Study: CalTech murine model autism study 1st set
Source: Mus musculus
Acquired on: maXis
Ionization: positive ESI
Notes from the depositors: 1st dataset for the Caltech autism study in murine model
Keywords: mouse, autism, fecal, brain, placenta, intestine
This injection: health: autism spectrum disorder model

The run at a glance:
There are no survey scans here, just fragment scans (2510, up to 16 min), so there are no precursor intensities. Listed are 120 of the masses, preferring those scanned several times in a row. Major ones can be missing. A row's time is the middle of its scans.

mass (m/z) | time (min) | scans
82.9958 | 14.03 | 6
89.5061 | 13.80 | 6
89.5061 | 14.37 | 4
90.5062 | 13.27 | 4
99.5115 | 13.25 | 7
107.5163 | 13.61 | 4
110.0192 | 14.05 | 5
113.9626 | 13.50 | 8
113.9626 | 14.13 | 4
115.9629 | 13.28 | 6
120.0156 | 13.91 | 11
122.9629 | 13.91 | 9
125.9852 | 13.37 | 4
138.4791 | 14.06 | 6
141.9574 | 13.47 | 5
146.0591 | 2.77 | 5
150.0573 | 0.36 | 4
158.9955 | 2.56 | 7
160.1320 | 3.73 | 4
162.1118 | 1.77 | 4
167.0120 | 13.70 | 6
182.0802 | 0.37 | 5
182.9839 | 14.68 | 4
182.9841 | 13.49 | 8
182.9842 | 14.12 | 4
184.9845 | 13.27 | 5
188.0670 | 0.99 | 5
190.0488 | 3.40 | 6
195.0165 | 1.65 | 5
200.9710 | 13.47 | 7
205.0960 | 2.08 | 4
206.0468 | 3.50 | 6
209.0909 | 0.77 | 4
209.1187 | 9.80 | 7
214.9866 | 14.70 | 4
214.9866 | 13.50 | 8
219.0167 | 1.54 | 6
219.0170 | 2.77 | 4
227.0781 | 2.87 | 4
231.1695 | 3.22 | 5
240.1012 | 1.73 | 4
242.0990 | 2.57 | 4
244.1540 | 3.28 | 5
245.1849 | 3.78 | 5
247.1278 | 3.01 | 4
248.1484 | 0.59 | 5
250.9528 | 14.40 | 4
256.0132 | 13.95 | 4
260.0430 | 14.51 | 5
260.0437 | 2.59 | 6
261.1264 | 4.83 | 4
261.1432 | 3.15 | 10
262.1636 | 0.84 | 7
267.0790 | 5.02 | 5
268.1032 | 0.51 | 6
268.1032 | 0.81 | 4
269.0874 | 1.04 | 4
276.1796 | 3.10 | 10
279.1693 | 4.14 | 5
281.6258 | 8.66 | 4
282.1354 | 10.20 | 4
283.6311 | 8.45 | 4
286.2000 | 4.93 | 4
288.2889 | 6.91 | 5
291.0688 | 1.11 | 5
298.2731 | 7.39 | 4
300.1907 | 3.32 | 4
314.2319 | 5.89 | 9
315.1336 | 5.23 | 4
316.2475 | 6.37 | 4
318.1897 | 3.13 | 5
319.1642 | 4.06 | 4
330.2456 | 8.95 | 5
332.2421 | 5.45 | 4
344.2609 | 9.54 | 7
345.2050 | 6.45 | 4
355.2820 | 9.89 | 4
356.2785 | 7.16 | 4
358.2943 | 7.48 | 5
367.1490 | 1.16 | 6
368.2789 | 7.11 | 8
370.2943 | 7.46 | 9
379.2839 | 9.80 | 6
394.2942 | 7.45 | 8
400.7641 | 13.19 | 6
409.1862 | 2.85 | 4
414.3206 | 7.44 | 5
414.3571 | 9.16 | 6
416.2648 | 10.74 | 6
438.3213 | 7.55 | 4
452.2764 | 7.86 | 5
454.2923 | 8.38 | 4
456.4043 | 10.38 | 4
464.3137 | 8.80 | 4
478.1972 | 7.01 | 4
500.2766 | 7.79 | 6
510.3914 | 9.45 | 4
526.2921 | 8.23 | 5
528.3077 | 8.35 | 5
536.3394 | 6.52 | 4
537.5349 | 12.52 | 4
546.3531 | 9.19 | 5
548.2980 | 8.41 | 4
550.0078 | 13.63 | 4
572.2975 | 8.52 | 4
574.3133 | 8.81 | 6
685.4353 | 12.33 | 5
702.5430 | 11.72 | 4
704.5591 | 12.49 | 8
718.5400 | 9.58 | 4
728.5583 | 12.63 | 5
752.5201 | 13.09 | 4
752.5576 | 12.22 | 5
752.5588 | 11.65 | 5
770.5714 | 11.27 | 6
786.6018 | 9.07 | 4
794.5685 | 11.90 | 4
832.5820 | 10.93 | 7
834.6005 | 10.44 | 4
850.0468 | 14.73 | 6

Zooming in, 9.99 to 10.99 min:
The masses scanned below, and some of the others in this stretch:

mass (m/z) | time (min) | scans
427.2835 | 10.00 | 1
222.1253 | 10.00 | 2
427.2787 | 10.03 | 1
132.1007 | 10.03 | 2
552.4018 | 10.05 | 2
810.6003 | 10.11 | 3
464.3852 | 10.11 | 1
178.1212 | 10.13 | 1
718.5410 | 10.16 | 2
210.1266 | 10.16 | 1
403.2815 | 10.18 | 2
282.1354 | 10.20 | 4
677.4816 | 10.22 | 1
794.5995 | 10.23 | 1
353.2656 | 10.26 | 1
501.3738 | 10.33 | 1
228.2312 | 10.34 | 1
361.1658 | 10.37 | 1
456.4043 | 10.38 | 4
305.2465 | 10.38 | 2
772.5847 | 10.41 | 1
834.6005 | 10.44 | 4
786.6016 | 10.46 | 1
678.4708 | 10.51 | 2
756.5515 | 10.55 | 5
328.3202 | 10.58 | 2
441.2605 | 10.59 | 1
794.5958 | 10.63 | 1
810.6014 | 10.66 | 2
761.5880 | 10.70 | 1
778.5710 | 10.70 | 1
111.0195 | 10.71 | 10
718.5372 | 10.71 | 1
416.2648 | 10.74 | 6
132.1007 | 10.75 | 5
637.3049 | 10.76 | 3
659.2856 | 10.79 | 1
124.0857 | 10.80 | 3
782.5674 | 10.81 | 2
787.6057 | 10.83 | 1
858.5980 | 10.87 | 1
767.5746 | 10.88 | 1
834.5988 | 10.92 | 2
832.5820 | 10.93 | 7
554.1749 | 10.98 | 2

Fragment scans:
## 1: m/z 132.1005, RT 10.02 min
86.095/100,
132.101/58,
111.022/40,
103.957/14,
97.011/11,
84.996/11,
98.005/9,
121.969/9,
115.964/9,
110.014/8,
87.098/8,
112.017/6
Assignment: C6H14NO2+; most likely C6H13NO2 as [M+H]+. No structure assigned. Confidence 0.85. Class: Carboxylic acids and derivatives. This scan alone may not settle the call.
Possible structures for C6H13NO2 [M+H]+ (probability): Leucine, CC(C)CC(N)C(=O)O 46% | Isoleucine, CCC(C)C(N)C(=O)O 8% | something else 46%
Fragment ions: m/z 86.095 C5H12N+ (CH2O2 lost) | m/z 132.101 C6H14NO2+ precursor

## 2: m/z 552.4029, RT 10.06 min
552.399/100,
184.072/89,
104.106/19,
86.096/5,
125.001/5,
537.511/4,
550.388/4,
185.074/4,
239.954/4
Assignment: lysophosphatidylcholine; LPC 20:0; C28H58NO7P; [M+H]+. The spectrum gives chain length, not branching or attachment site.
Fragment ions: m/z 86.096 C5H12N+ | m/z 104.106 C5H14NO+ | m/z 184.072 C5H15NO4P+ | m/z 552.399 C28H59NO7P+ precursor

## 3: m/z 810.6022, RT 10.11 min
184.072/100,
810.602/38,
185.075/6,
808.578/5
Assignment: [M+H]+ of PC 38:4, C46H84NO8P (rule-based lipid annotation). Only the total of carbons and double bonds is known.
Fragment ions: m/z 184.072 C5H15NO4P+ | m/z 810.602 C46H85NO8P+ precursor

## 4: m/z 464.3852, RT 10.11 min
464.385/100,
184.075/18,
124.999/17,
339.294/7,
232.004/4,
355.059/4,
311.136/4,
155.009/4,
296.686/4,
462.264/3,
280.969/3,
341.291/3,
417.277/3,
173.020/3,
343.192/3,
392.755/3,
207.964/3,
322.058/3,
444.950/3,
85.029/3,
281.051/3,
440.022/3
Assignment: Ion formula probably C25H55NO4P+.

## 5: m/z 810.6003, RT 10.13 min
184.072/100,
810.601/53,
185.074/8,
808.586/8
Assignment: Lipid: PC 38:4 (C46H84NO8P, [M+H]+). Only the total of carbons and double bonds is known.
Fragment ions: m/z 184.072 C5H15NO4P+ | m/z 810.601 C46H85NO8P+ precursor

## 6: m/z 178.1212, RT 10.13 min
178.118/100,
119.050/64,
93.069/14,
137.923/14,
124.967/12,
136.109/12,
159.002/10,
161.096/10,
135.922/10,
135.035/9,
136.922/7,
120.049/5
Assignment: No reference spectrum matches. Ranked ion formulas (unconfirmed): C11H16NO+ 0.51. If right, neutral C11H15NO, [M+H]+. Under C11H16NO+: assigned product ions: 161.096 C11H13O+, 119.050 C8H7O+, 93.069 C7H9+.

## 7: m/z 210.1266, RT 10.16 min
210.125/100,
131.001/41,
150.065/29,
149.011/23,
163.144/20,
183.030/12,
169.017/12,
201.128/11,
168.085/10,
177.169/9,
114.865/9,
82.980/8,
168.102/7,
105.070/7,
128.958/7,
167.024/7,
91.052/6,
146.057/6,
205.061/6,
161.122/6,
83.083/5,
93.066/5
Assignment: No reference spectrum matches. No formula scored well. Small ions: 105.070 C8H9+.

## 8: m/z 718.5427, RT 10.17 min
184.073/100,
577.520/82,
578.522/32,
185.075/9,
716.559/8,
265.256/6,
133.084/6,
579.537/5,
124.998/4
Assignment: The ion is C39H77NO8P+. Confidence 1.00. Class: Glycerophospholipids.
Fragment ions: m/z 124.998 C2H6O4P+ | m/z 184.073 C5H15NO4P+ | m/z 577.520 C37H69O4+

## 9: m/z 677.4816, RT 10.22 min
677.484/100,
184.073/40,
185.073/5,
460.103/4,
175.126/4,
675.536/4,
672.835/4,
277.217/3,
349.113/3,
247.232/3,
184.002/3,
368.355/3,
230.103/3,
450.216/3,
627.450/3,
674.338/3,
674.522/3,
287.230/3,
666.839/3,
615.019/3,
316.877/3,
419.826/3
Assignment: Ion formula probably C35H70N2O8P+. This scan alone may not settle the call. Confidence 0.72.
Fragment ions: m/z 287.230 C15H31N2O3+ | m/z 677.484 C35H70N2O8P+ precursor

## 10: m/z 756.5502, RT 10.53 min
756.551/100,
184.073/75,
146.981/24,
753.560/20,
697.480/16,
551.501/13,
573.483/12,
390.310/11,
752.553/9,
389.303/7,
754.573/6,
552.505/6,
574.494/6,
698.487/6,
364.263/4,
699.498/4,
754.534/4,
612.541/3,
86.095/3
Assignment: Ion formula probably C40H80NNaO8P+. Confidence 0.75. Class: Glycerophospholipids.
Fragment ions: m/z 86.095 C5H12N+ | m/z 146.981 C2H5NaO4P+ | m/z 364.263 C25H34NO+ | m/z 697.480 C37H71NaO8P+ (C3H9N lost) | m/z 756.551 C40H80NNaO8P+ precursor

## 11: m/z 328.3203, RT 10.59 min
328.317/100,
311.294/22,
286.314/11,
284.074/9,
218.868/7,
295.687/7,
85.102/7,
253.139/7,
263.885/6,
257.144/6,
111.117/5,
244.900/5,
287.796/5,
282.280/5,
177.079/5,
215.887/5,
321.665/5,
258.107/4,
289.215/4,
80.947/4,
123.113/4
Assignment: The ion is C20H42NO2+.

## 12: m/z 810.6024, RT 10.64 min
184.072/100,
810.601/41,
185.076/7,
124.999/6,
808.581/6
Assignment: Fragments are those of a phosphatidylcholine. Mass fits PC 38:4, C46H84NO8P, as [M+H]+.
Fragment ions: m/z 124.999 C2H6O4P+ | m/z 184.072 C5H15NO4P+ | m/z 810.601 C46H85NO8P+ precursor

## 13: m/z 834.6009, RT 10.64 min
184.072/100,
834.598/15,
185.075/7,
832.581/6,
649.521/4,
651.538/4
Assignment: [M+H]+ of PC 40:6, C48H84NO8P. Confidence 0.96.
Fragment ions: m/z 184.072 C5H15NO4P+ | m/z 834.598 C48H85NO8P+ precursor

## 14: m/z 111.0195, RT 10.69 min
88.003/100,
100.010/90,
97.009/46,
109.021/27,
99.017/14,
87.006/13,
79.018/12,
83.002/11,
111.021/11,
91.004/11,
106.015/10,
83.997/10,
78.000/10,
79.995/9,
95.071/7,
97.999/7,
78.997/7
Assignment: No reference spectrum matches. No formula scored well.

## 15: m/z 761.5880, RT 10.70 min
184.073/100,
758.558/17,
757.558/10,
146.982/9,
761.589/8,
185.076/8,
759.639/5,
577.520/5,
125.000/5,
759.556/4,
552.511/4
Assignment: Tentatively the lipid PC 34:1 (C42H82NO8P, [M+H]+). What was isolated is the M+1 isotope of that ion. Confidence 0.57.

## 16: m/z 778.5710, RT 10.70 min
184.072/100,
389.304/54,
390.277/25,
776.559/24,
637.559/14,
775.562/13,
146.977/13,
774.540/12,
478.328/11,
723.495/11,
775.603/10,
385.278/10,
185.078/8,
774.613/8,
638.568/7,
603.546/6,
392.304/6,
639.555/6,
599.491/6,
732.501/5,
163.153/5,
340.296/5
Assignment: Ion formula probably C45H81NO7P+. Confidence 0.75.
Fragment ions: m/z 184.072 C5H15NO4P+ | m/z 340.296 C24H38N+ | m/z 389.304 C25H41O3+ | m/z 478.328 C24H49NO6P+

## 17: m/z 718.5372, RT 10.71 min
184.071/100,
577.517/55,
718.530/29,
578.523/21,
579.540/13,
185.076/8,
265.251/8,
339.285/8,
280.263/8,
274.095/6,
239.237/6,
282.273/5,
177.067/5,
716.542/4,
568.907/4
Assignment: The ion is C39H77NO8P+. Confidence 1.00.
Fragment ions: m/z 177.067 C7H14O3P+ | m/z 184.071 C5H15NO4P+ | m/z 239.237 C16H31O+ | m/z 265.251 C18H33O+ | m/z 280.263 C18H34NO+ | m/z 339.285 C21H39O3+ | m/z 577.517 C37H69O4+ | m/z 718.530 C39H77NO8P+ precursor

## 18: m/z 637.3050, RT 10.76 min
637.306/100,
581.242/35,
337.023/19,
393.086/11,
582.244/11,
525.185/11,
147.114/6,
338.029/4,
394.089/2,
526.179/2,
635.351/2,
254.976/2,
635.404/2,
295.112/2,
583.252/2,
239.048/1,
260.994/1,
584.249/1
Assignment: Ion formula probably C33H51O8P2+. Confidence 0.58.
Possible structures for C33H50O8P2 [M+H]+ (probability): CC(C)(C)c1ccc(OP2(=O)OCC3(CO2)COP(=O)(Oc2ccc(C(C)(C)C)cc2C(C)(C)C)OC3)c(C(C)(C)C)c1 40% | something else 60%
Fragment ions: m/z 295.112 C22H15O+ | m/z 393.086 C15H23O8P2+ | m/z 581.242 C29H43O8P2+ (C4H8 lost) | m/z 583.252 C29H45O8P2+ (C4H6 lost) | m/z 637.306 C33H51O8P2+ precursor

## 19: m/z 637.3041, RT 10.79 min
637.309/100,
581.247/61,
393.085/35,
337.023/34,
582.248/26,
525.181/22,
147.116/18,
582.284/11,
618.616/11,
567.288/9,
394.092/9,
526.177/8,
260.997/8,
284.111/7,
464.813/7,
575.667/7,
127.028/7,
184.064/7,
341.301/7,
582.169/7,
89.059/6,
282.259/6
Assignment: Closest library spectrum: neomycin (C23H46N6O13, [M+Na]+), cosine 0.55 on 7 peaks; too weak to name it. No formula scored well. Small ions: 147.116 C11H15+, 89.059 C4H9O2+.

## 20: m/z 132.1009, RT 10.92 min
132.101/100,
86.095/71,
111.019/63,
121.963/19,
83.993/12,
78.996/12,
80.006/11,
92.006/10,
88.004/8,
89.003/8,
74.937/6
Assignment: The ion is C6H14NO2+. This scan alone may not settle the call.

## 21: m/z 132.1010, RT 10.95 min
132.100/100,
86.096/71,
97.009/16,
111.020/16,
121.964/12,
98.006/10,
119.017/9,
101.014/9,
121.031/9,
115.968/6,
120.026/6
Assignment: C6H14NO2+; most likely C6H13NO2 as [M+H]+. No structure assigned.

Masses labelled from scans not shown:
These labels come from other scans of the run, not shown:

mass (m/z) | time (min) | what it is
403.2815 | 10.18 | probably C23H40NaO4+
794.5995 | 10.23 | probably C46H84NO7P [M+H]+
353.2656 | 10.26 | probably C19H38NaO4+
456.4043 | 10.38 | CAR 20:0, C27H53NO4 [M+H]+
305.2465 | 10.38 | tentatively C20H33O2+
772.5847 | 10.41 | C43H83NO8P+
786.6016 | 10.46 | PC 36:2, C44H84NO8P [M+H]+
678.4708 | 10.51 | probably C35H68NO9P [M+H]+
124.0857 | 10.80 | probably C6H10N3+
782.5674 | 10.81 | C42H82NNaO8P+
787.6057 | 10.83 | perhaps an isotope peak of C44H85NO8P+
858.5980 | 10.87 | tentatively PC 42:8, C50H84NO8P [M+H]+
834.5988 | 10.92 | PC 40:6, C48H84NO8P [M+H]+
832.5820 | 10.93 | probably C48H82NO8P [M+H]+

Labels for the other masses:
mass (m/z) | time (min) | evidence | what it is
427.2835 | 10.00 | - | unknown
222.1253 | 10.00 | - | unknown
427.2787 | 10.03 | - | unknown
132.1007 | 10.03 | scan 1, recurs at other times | probably C6H13NO2 [M+H]+ (perhaps background, or a peak's tail)
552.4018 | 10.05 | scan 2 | LPC 20:0, C28H58NO7P [M+H]+
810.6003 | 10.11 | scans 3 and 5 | PC 38:4, C46H84NO8P [M+H]+
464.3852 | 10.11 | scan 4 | tentatively C25H55NO4P+
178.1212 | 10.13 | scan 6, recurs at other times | unknown (perhaps background, or a peak's tail)
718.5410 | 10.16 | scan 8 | C39H77NO8P+
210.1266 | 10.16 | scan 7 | unknown
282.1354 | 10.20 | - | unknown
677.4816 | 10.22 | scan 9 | tentatively C35H70N2O8P+
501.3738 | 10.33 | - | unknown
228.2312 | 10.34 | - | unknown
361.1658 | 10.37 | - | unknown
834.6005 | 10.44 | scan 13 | PC 40:6, C48H84NO8P [M+H]+
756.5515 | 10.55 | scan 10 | tentatively C40H80NNaO8P+
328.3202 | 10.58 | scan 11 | probably C20H42NO2+
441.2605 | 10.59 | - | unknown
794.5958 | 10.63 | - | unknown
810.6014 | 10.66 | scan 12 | PC 38:4, C46H84NO8P [M+H]+
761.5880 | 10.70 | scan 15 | perhaps an isotope peak of C42H83NO8P+
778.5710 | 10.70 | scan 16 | tentatively C45H81NO7P+
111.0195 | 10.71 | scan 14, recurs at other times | unknown (perhaps background, or a peak's tail)
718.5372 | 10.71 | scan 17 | C39H77NO8P+
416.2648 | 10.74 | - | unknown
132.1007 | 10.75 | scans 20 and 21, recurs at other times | probably C6H13NO2 [M+H]+ (perhaps background, or a peak's tail)
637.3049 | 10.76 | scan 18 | tentatively C33H51O8P2+
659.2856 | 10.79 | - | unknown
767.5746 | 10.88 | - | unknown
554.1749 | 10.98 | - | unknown